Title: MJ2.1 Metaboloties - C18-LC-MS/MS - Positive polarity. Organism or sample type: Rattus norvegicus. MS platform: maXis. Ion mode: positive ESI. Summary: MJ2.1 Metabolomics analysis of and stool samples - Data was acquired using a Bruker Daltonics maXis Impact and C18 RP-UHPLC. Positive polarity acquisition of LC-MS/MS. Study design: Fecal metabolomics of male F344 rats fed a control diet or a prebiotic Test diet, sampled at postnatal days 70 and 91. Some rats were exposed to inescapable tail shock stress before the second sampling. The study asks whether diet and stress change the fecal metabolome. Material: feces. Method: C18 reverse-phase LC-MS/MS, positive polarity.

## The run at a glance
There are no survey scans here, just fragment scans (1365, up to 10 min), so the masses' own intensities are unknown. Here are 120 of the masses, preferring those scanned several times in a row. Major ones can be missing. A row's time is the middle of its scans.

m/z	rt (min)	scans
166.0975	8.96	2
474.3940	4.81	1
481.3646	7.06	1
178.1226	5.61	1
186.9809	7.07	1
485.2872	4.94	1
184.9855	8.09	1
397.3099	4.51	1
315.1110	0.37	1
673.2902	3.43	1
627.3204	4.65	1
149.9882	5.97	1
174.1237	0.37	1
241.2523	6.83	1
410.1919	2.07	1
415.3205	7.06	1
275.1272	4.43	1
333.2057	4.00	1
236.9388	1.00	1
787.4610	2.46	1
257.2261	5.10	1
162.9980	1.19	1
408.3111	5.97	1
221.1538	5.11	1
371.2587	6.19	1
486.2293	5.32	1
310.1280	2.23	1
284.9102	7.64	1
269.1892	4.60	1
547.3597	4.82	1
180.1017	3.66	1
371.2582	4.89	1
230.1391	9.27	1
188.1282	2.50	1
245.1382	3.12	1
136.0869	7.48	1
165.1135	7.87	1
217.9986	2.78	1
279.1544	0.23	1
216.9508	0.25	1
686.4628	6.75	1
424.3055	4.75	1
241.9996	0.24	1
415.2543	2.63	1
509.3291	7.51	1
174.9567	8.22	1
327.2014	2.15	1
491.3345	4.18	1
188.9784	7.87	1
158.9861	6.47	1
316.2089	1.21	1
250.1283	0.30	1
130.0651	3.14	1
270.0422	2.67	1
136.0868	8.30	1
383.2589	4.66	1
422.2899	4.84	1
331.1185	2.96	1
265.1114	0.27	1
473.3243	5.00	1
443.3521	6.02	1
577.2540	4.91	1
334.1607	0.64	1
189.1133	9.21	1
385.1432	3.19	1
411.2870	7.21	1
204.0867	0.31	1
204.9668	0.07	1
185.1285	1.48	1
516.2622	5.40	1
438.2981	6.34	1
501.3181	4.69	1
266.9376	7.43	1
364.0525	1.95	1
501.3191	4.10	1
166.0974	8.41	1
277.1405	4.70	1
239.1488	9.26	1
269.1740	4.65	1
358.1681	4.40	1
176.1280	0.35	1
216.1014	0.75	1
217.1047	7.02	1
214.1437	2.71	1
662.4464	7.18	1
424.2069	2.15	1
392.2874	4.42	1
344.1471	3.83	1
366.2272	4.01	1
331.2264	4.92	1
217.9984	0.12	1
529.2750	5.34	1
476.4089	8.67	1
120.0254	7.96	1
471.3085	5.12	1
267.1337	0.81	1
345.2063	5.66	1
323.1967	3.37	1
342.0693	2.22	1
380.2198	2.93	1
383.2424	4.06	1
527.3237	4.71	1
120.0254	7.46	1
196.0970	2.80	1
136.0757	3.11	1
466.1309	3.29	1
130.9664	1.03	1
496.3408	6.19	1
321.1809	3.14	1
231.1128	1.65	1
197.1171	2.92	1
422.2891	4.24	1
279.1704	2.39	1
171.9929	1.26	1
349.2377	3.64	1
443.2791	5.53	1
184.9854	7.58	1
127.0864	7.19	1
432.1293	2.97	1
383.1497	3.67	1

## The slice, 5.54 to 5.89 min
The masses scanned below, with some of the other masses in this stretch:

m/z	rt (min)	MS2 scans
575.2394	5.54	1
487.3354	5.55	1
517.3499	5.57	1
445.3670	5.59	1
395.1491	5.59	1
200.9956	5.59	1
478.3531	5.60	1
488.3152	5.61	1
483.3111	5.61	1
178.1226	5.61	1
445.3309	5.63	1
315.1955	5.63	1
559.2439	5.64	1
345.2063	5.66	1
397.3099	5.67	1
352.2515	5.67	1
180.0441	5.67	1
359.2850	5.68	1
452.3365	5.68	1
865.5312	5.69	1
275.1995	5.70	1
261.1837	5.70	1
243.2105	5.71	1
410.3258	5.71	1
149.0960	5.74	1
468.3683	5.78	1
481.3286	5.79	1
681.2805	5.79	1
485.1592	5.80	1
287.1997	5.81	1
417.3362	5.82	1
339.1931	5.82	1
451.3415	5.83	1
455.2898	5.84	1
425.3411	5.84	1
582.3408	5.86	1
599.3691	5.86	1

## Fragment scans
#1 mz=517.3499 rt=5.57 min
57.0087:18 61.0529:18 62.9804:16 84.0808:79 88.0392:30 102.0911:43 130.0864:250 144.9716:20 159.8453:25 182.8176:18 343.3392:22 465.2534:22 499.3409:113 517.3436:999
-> Neutral losses: H2O to 499.3409. Low-mass fragments fit 130.0864 C6H12NO2+, 88.0392 C3H6NO2+, 84.0808 C5H10N+. Commonly read as 84.0808 (lysine or pipecolate immonium), though other structures fit. No formula scored well. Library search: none.

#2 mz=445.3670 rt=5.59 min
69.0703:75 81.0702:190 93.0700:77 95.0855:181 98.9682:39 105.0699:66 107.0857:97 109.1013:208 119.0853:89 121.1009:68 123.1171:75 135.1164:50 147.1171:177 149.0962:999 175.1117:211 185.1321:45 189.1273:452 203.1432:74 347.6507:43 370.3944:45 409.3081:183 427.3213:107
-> Ion formula C29H49O3+; adduct and structure open. Confidence 1.00. Class: Prenol lipids.
Peak assignments: 203.1432 C14H19O+; 189.1273 C13H17O+; 185.1321 C14H17+; 175.1117 C12H15O+; 149.0962 C10H13O+; 147.1171 C11H15+; 135.1164 C10H15+; 123.1171 C9H15+; 121.1009 C9H13+; 119.0853 C9H11+; 109.1013 C8H13+; 107.0857 C8H11+; 105.0699 C8H9+; 95.0855 C7H11+; 93.0700 C7H9+; 81.0702 C6H9+; 69.0703 C5H9+
Possible structures for C29H48O3 [M+H]+ (probability): Cc1cc(C)c2c(c1C)OC(C)(CCCC(C)CCCC(C)CCCC(C)C(=O)O)CC2 (in silico) (0.12); none of these (0.88)

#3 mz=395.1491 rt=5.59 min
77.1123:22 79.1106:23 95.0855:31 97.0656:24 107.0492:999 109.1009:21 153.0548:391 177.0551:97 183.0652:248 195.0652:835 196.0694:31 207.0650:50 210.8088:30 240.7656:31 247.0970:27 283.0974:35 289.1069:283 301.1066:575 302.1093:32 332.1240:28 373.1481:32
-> Ion formula C23H23O6+; adduct and structure open. Confidence 1.00. Class: Diarylheptanoids.
Peak assignments: 301.1066 C17H17O5+ (loss of C6H6O); 289.1069 C16H17O5+; 207.0650 C11H11O4+; 195.0652 C10H11O4+; 183.0652 C9H11O4+; 177.0551 C10H9O3+; 153.0548 C8H9O3+; 107.0492 C7H7O+

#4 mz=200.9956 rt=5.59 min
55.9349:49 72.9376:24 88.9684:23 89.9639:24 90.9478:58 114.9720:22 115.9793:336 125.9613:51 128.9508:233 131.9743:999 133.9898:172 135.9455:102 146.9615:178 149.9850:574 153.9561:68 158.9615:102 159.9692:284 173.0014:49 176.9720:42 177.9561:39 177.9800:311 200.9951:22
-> Reads as inorganic or metal-containing ion. Confidence 0.80.

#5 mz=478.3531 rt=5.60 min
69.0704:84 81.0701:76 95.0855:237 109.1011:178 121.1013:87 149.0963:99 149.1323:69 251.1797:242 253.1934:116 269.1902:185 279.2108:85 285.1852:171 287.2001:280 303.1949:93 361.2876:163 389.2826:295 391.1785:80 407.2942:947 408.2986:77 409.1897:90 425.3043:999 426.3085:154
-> Likely formula C28H44O5 ([M+NH4]+, ion C28H48NO5+). Confidence 0.95. Class: Steroids and steroid derivatives.
Peak assignments: 425.3043 C28H41O3+ (loss of 2 H2O + NH3); 407.2942 C28H39O2+; 389.2826 C28H37O+; 361.2876 C27H37+; 303.1949 C19H27O3+; 287.2001 C19H27O2+; 251.1797 C19H23+; 149.1323 C11H17+; 149.0963 C10H13O+; 121.1013 C9H13+; 109.1011 C8H13+; 95.0855 C7H11+; 81.0701 C6H9+; 69.0704 C5H9+

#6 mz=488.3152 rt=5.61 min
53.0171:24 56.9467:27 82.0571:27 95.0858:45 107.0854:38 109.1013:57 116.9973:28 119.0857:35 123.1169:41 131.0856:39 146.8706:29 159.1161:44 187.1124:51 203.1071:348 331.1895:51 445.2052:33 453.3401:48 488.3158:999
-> Best ion formula, uncertain: C32H42NO3+. A better scan would help confirm this. Confidence 0.69.
Peak assignments: 488.3158 C32H42NO3+ (precursor); 203.1071 C13H15O2+; 187.1124 C13H15O+; 159.1161 C12H15+; 131.0856 C10H11+; 123.1169 C9H15+; 119.0857 C9H11+; 109.1013 C8H13+; 107.0854 C8H11+; 95.0858 C7H11+

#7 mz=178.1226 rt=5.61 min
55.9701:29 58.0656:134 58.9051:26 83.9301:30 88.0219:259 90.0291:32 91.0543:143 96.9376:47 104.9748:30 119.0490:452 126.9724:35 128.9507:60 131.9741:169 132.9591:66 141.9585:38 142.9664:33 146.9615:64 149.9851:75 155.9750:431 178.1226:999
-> Ion formula C11H16NO+; adduct and structure open.

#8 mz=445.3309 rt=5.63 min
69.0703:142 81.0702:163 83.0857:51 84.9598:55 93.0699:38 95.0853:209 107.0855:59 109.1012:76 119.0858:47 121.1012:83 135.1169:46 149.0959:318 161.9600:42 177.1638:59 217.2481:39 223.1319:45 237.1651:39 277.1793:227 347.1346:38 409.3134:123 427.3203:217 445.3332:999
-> Ion formula C28H45O4+; adduct and structure open. Confidence 0.99.
Peak assignments: 445.3332 C28H45O4+ (precursor); 427.3203 C28H43O3+ (loss of H2O); 277.1793 C17H25O3+; 237.1651 C18H21+; 223.1319 C13H19O3+; 177.1638 C13H21+; 149.0959 C10H13O+; 135.1169 C10H15+; 121.1012 C9H13+; 119.0858 C9H11+; 109.1012 C8H13+; 107.0855 C8H11+; 95.0853 C7H11+; 93.0699 C7H9+; 83.0857 C6H11+; 81.0702 C6H9+; 69.0703 C5H9+

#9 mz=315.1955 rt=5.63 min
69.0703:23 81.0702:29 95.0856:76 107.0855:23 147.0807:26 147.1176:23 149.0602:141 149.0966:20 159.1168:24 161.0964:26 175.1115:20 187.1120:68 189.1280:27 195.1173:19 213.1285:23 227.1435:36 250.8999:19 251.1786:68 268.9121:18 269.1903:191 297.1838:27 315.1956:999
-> Ion formula C20H27O3+; adduct and structure open. Confidence 1.00.
Peak assignments: 315.1956 C20H27O3+ (precursor); 297.1838 C20H25O2+ (loss of H2O); 269.1903 C19H25O+ (loss of CH2O2); 251.1786 C19H23+ (loss of CH2O2 + H2O); 227.1435 C16H19O+ (loss of C4H8O2); 213.1285 C15H17O+; 195.1173 C15H15+; 189.1280 C13H17O+; 187.1120 C13H15O+; 175.1115 C12H15O+; 161.0964 C11H13O+; 159.1168 C12H15+; 149.0966 C10H13O+; 149.0602 C9H9O2+; 147.1176 C11H15+; 147.0807 C10H11O+; 107.0855 C8H11+; 95.0856 C7H11+; 81.0702 C6H9+; 69.0703 C5H9+

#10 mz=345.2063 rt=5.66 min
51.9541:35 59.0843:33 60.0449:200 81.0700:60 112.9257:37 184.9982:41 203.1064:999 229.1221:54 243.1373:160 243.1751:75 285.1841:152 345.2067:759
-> Likely formula C21H28O4 ([M+H]+, ion C21H29O4+). Confidence 0.96. Class: Prenol lipids.
Peak assignments: 345.2067 C21H29O4+ (precursor); 285.1841 C19H25O2+ (loss of C2H4O2); 243.1751 C17H23O+; 243.1373 C16H19O2+; 229.1221 C15H17O2+; 203.1064 C13H15O2+; 81.0700 C6H9+
Possible structures for C21H28O4 [M+H]+ (probability): COC(=O)C1(C)CCCC2(C)c3cc(O)c(C(C)C)cc3C(=O)CC12 (0.13); COC(=O)C1(C)CCCC2(C)c3cc(OC)c(C(C)=O)cc3CCC12 (0.10); COC(=O)C1(C)CCCC2(C)c3ccc(C(C)C)cc3OC(=O)CC12 (0.05); none of these (0.72)

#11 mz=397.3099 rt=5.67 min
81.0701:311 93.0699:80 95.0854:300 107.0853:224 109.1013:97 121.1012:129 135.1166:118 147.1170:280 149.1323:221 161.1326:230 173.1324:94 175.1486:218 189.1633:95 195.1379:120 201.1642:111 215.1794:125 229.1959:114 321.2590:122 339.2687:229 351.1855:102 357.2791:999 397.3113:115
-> Likely formula C27H44O4 ([M+H-2H2O]+, ion C27H41O2+). Confidence 0.86. Class: Steroids and steroid derivatives.
Peak assignments: 397.3113 C27H41O2+ (precursor); 357.2791 C24H37O2+ (loss of C3H4); 339.2687 C24H35O+ (loss of C3H6O); 321.2590 C24H33+ (loss of C3H8O2); 229.1959 C17H25+; 215.1794 C16H23+; 201.1642 C15H21+; 195.1379 C12H19O2+; 189.1633 C14H21+; 175.1486 C13H19+; 173.1324 C13H17+; 161.1326 C12H17+; 149.1323 C11H17+; 147.1170 C11H15+; 135.1166 C10H15+; 121.1012 C9H13+; 109.1013 C8H13+; 107.0853 C8H11+; 95.0854 C7H11+; 93.0699 C7H9+; 81.0701 C6H9+
Possible structures for C27H44O4 [M+H-2H2O]+ (probability): C=CCOC(=O)CCC(C)C1CCC2C3CCC4CC(O)CCC4(C)C3CC(O)C12C (0.23); C=CCC1C(O)C2C3CCC(C(C)CCC(=O)O)C3(C)CCC2C2(C)CCC(O)CC12 (0.05); Isolithocholic acid, acetate-methyl ester, COC(=O)CCC(C)C1CCC2C3CCC4CC(OC(C)=O)CCC4(C)C3CCC12C (0.04); CC(=O)OC1CC2CC(C)CCC2(C)C2CCC3(C)C(C(C)CCC(=O)O)CCC3C12 (0.04); none of these (0.64)

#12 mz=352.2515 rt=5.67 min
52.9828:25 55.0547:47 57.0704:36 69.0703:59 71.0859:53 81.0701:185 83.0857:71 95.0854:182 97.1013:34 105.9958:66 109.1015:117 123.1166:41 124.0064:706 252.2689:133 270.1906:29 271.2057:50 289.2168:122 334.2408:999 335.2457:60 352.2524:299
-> Likely formula C17H37NO4S ([M+H]+, ion C17H38NO4S+). Confidence 0.98. Class: Organic sulfonic acids and derivatives.
Peak assignments: 352.2524 C17H38NO4S+ (precursor); 334.2408 C17H36NO3S+ (loss of H2O); 252.2689 C17H34N+; 124.0064 C2H6NO3S+; 123.1166 C9H15+; 109.1015 C8H13+; 105.9958 C2H4NO2S+; 95.0854 C7H11+; 83.0857 C6H11+; 81.0701 C6H9+; 71.0859 C5H11+; 69.0703 C5H9+; 55.0547 C4H7+

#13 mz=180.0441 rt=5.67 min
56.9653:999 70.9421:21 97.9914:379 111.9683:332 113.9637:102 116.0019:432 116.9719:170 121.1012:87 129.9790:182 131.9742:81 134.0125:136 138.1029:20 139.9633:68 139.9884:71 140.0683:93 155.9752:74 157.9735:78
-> Probably not a sample metabolite as such: calcium adduct ion, CaC6H10N3O+. Confidence 0.52.

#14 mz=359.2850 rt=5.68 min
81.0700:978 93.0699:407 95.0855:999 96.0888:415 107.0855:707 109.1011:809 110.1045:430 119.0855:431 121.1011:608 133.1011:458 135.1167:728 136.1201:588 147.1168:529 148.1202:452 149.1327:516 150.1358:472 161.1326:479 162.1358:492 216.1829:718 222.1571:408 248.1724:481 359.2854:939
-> Low-mass fragments fit 149.1327 C11H17+, 147.1168 C11H15+, 135.1167 C10H15+, 133.1011 C10H13+, 121.1011 C9H13+, 119.0855 C9H11+, 109.1011 C8H13+, 107.0855 C8H11+, 95.0855 C7H11+, 93.0699 C7H9+, 81.0700 C6H9+. No formula scored well. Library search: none.

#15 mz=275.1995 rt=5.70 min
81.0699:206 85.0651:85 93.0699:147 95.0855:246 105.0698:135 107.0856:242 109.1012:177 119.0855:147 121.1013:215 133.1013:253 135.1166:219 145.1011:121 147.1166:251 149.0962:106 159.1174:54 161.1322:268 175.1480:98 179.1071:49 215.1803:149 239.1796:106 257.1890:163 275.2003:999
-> Ion formula C18H27O2+; adduct and structure open. Confidence 1.00. Class: Fatty Acyls.
Peak assignments: 275.2003 C18H27O2+ (precursor); 257.1890 C18H25O+ (loss of H2O); 239.1796 C18H23+ (loss of 2 H2O); 215.1803 C16H23+ (loss of C2H4O2); 179.1071 C11H15O2+ (loss of C7H12); 175.1480 C13H19+; 161.1322 C12H17+; 159.1174 C12H15+; 149.0962 C10H13O+; 147.1166 C11H15+; 145.1011 C11H13+; 135.1166 C10H15+; 133.1013 C10H13+; 121.1013 C9H13+; 119.0855 C9H11+; 109.1012 C8H13+; 107.0856 C8H11+; 105.0698 C8H9+; 95.0855 C7H11+; 93.0699 C7H9+; 85.0651 C5H9O+; 81.0699 C6H9+

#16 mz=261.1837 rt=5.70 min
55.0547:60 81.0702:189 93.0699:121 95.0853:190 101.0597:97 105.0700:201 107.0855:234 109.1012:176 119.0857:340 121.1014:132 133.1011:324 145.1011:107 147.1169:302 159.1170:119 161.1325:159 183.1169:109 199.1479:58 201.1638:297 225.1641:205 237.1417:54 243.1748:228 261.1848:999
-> Ion formula C17H25O2+; adduct and structure open. Confidence 1.00.
Peak assignments: 261.1848 C17H25O2+ (precursor); 243.1748 C17H23O+ (loss of H2O); 225.1641 C17H21+ (loss of 2 H2O); 201.1638 C15H21+ (loss of C2H4O2); 199.1479 C15H19+ (loss of C2H6O2); 183.1169 C14H15+; 161.1325 C12H17+; 159.1170 C12H15+; 147.1169 C11H15+; 145.1011 C11H13+; 133.1011 C10H13+; 121.1014 C9H13+; 119.0857 C9H11+; 109.1012 C8H13+; 107.0855 C8H11+; 105.0700 C8H9+; 101.0597 C5H9O2+; 95.0853 C7H11+; 93.0699 C7H9+; 81.0702 C6H9+; 55.0547 C4H7+

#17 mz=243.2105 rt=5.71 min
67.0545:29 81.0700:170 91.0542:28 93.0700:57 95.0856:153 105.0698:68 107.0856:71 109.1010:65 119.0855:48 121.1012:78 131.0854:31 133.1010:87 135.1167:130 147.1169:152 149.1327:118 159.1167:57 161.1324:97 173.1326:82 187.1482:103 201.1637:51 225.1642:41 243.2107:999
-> Ion formula C18H27+; adduct and structure open. Confidence 1.00.
Peak assignments: 243.2107 C18H27+ (precursor); 201.1637 C15H21+ (loss of C3H6); 187.1482 C14H19+ (loss of C4H8); 173.1326 C13H17+ (loss of C5H10); 161.1324 C12H17+ (loss of C6H10); 159.1167 C12H15+ (loss of C6H12); 149.1327 C11H17+ (loss of C7H10); 147.1169 C11H15+ (loss of C7H12); 135.1167 C10H15+; 133.1010 C10H13+; 131.0854 C10H11+; 121.1012 C9H13+; 119.0855 C9H11+; 109.1010 C8H13+; 107.0856 C8H11+; 105.0698 C8H9+; 95.0856 C7H11+; 93.0700 C7H9+; 91.0542 C7H7+; 81.0700 C6H9+; 67.0545 C5H7+

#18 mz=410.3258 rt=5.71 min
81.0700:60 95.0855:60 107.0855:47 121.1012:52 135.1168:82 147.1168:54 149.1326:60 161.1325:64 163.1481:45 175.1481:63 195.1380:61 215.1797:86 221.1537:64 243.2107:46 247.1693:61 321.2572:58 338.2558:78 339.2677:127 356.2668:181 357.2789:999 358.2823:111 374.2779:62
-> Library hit: Deoxycholic acid; C24H40O4; [M+NH4]+; O=C(O)CCC(C)C1CCC2C3CCC4CC(O)CCC4(C)C3CC(O)C12C. The spectrum does not separate it from ChenoDeoxyCholic acid (CC(CCC(=O)O)C1CCC2C3C(O)CC4CC(O)CCC4(C)C3CCC12C).
Peak assignments: 357.2789 C24H37O2+ (loss of 2 H2O + NH3); 339.2677 C24H35O+; 321.2572 C24H33+; 221.1537 C14H21O2+; 215.1797 C16H23+; 195.1380 C12H19O2+; 175.1481 C13H19+; 163.1481 C12H19+; 161.1325 C12H17+; 149.1326 C11H17+; 147.1168 C11H15+; 135.1168 C10H15+; 121.1012 C9H13+; 107.0855 C8H11+; 95.0855 C7H11+; 81.0700 C6H9+

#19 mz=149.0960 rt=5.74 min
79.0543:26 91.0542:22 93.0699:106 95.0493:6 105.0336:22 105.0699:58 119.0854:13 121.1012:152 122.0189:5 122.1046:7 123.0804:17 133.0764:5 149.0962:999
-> Ion formula C10H13O+; adduct and structure open. Confidence 1.00.
Peak assignments: 149.0962 C10H13O+ (precursor); 123.0804 C8H11O+ (loss of C2H2); 121.1012 C9H13+ (loss of CO); 119.0854 C9H11+ (loss of CH2O); 105.0699 C8H9+ (loss of C2H4O); 105.0336 C7H5O+ (loss of C3H8); 95.0493 C6H7O+ (loss of C4H6); 93.0699 C7H9+ (loss of C3H4O); 91.0542 C7H7+ (loss of C3H6O); 79.0543 C6H7+ (loss of C4H6O)

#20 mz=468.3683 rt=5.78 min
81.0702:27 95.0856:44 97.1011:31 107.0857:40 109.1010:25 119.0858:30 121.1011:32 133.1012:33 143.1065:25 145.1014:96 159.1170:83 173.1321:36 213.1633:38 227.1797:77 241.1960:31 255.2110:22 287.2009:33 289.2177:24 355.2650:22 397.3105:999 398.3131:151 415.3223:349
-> Level 2: trihydroxycholestanoic acid | C27H46O5 | [M+NH4]+ | CC(CCCC(C)C1CCC2C3C(O)CC4CC(O)CCC4(C)C3CC(O)C12C)C(=O)O.
Peak assignments: 415.3223 C27H43O3+ (loss of 2 H2O + NH3); 397.3105 C27H41O2+; 255.2110 C19H27+; 241.1960 C18H25+; 227.1797 C17H23+; 213.1633 C16H21+; 173.1321 C13H17+; 159.1170 C12H15+; 145.1014 C11H13+; 133.1012 C10H13+; 121.1011 C9H13+; 119.0858 C9H11+; 109.1010 C8H13+; 107.0857 C8H11+; 97.1011 C7H13+; 95.0856 C7H11+; 81.0702 C6H9+

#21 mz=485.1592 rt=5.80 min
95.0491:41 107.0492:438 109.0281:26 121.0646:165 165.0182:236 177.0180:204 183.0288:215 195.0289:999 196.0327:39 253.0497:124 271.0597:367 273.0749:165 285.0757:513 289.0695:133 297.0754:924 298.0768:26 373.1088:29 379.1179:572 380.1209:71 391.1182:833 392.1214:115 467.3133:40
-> Likely formula C29H24O7 ([M+H]+, ion C29H25O7+). Confidence 1.00. Class: Diarylheptanoids.
Peak assignments: 391.1182 C23H19O6+ (loss of C6H6O); 379.1179 C22H19O6+; 297.0754 C17H13O5+; 289.0695 C15H13O6+; 285.0757 C16H13O5+; 273.0749 C15H13O5+; 271.0597 C15H11O5+; 253.0497 C15H9O4+; 195.0289 C9H7O5+; 183.0288 C8H7O5+; 177.0180 C9H5O4+; 165.0182 C8H5O4+; 121.0646 C8H9O+; 107.0492 C7H7O+; 95.0491 C6H7O+

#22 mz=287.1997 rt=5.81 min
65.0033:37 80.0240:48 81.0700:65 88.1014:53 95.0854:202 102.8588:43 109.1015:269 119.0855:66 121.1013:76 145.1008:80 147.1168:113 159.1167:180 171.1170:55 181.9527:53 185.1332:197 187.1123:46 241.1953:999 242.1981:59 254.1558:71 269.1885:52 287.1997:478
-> Ion formula C19H27O2+; adduct and structure open. Confidence 1.00.
Peak assignments: 287.1997 C19H27O2+ (precursor); 241.1953 C18H25+ (loss of CH2O2); 187.1123 C13H15O+; 185.1332 C14H17+; 171.1170 C13H15+; 159.1167 C12H15+; 147.1168 C11H15+; 145.1008 C11H13+; 121.1013 C9H13+; 119.0855 C9H11+; 109.1015 C8H13+; 95.0854 C7H11+; 81.0700 C6H9+

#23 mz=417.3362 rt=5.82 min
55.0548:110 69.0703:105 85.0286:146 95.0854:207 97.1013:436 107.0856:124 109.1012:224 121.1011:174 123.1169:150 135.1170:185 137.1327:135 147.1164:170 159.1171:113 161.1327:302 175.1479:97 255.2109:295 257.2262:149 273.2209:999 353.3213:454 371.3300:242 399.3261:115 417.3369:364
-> Ion formula C27H45O3+; adduct and structure open. Confidence 1.00.
Peak assignments: 417.3369 C27H45O3+ (precursor); 399.3261 C27H43O2+ (loss of H2O); 371.3300 C26H43O+ (loss of CH2O2); 353.3213 C26H41+ (loss of CH2O2 + H2O); 273.2209 C19H29O+; 257.2262 C19H29+; 255.2109 C19H27+; 175.1479 C13H19+; 161.1327 C12H17+; 159.1171 C12H15+; 147.1164 C11H15+; 137.1327 C10H17+; 135.1170 C10H15+; 123.1169 C9H15+; 121.1011 C9H13+; 109.1012 C8H13+; 107.0856 C8H11+; 97.1013 C7H13+; 95.0854 C7H11+; 85.0286 C4H5O2+; 69.0703 C5H9+; 55.0548 C4H7+

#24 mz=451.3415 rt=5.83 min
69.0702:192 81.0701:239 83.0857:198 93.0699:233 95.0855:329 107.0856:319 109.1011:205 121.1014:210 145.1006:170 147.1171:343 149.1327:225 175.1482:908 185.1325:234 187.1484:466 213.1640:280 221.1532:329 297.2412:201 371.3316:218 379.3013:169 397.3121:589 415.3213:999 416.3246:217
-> Ion formula C27H47O5+; adduct and structure open. Confidence 0.99.
Peak assignments: 415.3213 C27H43O3+ (loss of 2 H2O); 397.3121 C27H41O2+ (loss of 3 H2O); 379.3013 C27H39O+; 371.3316 C26H43O+ (loss of CH4O4); 297.2412 C18H33O3+; 221.1532 C14H21O2+; 213.1640 C16H21+; 187.1484 C14H19+; 185.1325 C14H17+; 175.1482 C13H19+; 149.1327 C11H17+; 147.1171 C11H15+; 145.1006 C11H13+; 121.1014 C9H13+; 109.1011 C8H13+; 107.0856 C8H11+; 95.0855 C7H11+; 93.0699 C7H9+; 83.0857 C6H11+; 81.0701 C6H9+; 69.0702 C5H9+

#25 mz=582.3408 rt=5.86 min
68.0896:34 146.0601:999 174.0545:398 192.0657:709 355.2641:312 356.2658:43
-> Likely formula C34H47NO7 ([M+H]+, ion C34H48NO7+). Confidence 0.97.
Peak assignments: 355.2641 C24H35O2+; 192.0657 C10H10NO3+; 174.0545 C10H8NO2+; 146.0601 C9H8NO+
Possible structures for C34H47NO7 [M+H]+ (probability): CC(CCC(=O)O)C1CCC2C3C(O)CC4CC(OC(=O)CC5C(=O)Nc6ccccc65)CCC4(C)C3CC(O)C12C (in silico) (0.17); none of these (0.83)

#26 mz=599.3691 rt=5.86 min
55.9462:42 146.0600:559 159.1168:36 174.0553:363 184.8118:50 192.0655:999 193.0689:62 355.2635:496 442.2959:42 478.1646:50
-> Appears at about the same time as scan 25, and together they fit one molecule, C34H47NO7, as [M+H]+ there and [M+NH4]+ here. That would make the ion C34H51N2O7+.
Peak assignments: 442.2959 C27H40NO4+; 355.2635 C24H35O2+; 192.0655 C10H10NO3+; 174.0553 C10H8NO2+; 146.0600 C9H8NO+
Possible structures for C34H47NO7 [M+NH4]+ (probability): CC(CCC(=O)O)C1CCC2C3C(O)CC4CC(OC(=O)CC5C(=O)Nc6ccccc65)CCC4(C)C3CC(O)C12C (in silico) (0.15); none of these (0.85)

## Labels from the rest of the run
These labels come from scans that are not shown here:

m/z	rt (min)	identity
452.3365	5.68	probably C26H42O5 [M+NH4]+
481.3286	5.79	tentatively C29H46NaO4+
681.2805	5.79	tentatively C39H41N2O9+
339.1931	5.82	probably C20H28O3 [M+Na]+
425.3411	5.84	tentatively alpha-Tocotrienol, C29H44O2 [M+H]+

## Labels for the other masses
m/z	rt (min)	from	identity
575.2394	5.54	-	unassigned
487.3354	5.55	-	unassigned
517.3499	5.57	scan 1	unassigned
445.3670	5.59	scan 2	C29H49O3+
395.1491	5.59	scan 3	C23H23O6+
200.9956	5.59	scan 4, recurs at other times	probably an inorganic or metal-containing ion (perhaps background, or a peak's tail)
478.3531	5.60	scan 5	probably C28H44O5 [M+NH4]+
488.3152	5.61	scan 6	tentatively C32H42NO3+
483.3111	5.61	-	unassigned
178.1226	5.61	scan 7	probably C11H16NO+
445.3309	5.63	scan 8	C28H45O4+
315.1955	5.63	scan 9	C20H27O3+
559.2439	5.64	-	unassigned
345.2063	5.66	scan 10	probably C21H28O4 [M+H]+
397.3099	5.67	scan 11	probably C27H44O4 [M+H-2H2O]+
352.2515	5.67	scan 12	probably C17H37NO4S [M+H]+
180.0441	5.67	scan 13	probably a calcium adduct ion
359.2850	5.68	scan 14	unassigned
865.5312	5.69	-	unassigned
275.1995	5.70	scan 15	C18H27O2+
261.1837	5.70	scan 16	C17H25O2+
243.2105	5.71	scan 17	C18H27+
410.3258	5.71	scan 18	putatively Deoxycholic acid or an isomer, C24H40O4 [M+NH4]+
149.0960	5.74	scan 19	C10H13O+
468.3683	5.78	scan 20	putatively trihydroxycholestanoic acid, C27H46O5 [M+NH4]+
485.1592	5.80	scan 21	probably C29H24O7 [M+H]+
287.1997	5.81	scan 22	C19H27O2+
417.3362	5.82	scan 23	C27H45O3+
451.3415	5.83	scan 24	C27H47O5+
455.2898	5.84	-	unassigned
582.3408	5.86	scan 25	probably C34H47NO7 [M+H]+
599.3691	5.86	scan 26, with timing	probably [M+NH4]+ of the molecule that gives 582.3408 (C34H47NO7)

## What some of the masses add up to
- At 5.86 min, 2 masses probably come from one molecule, C34H47NO7: 582.3408 [M+H]+ and 599.3691 [M+NH4]+.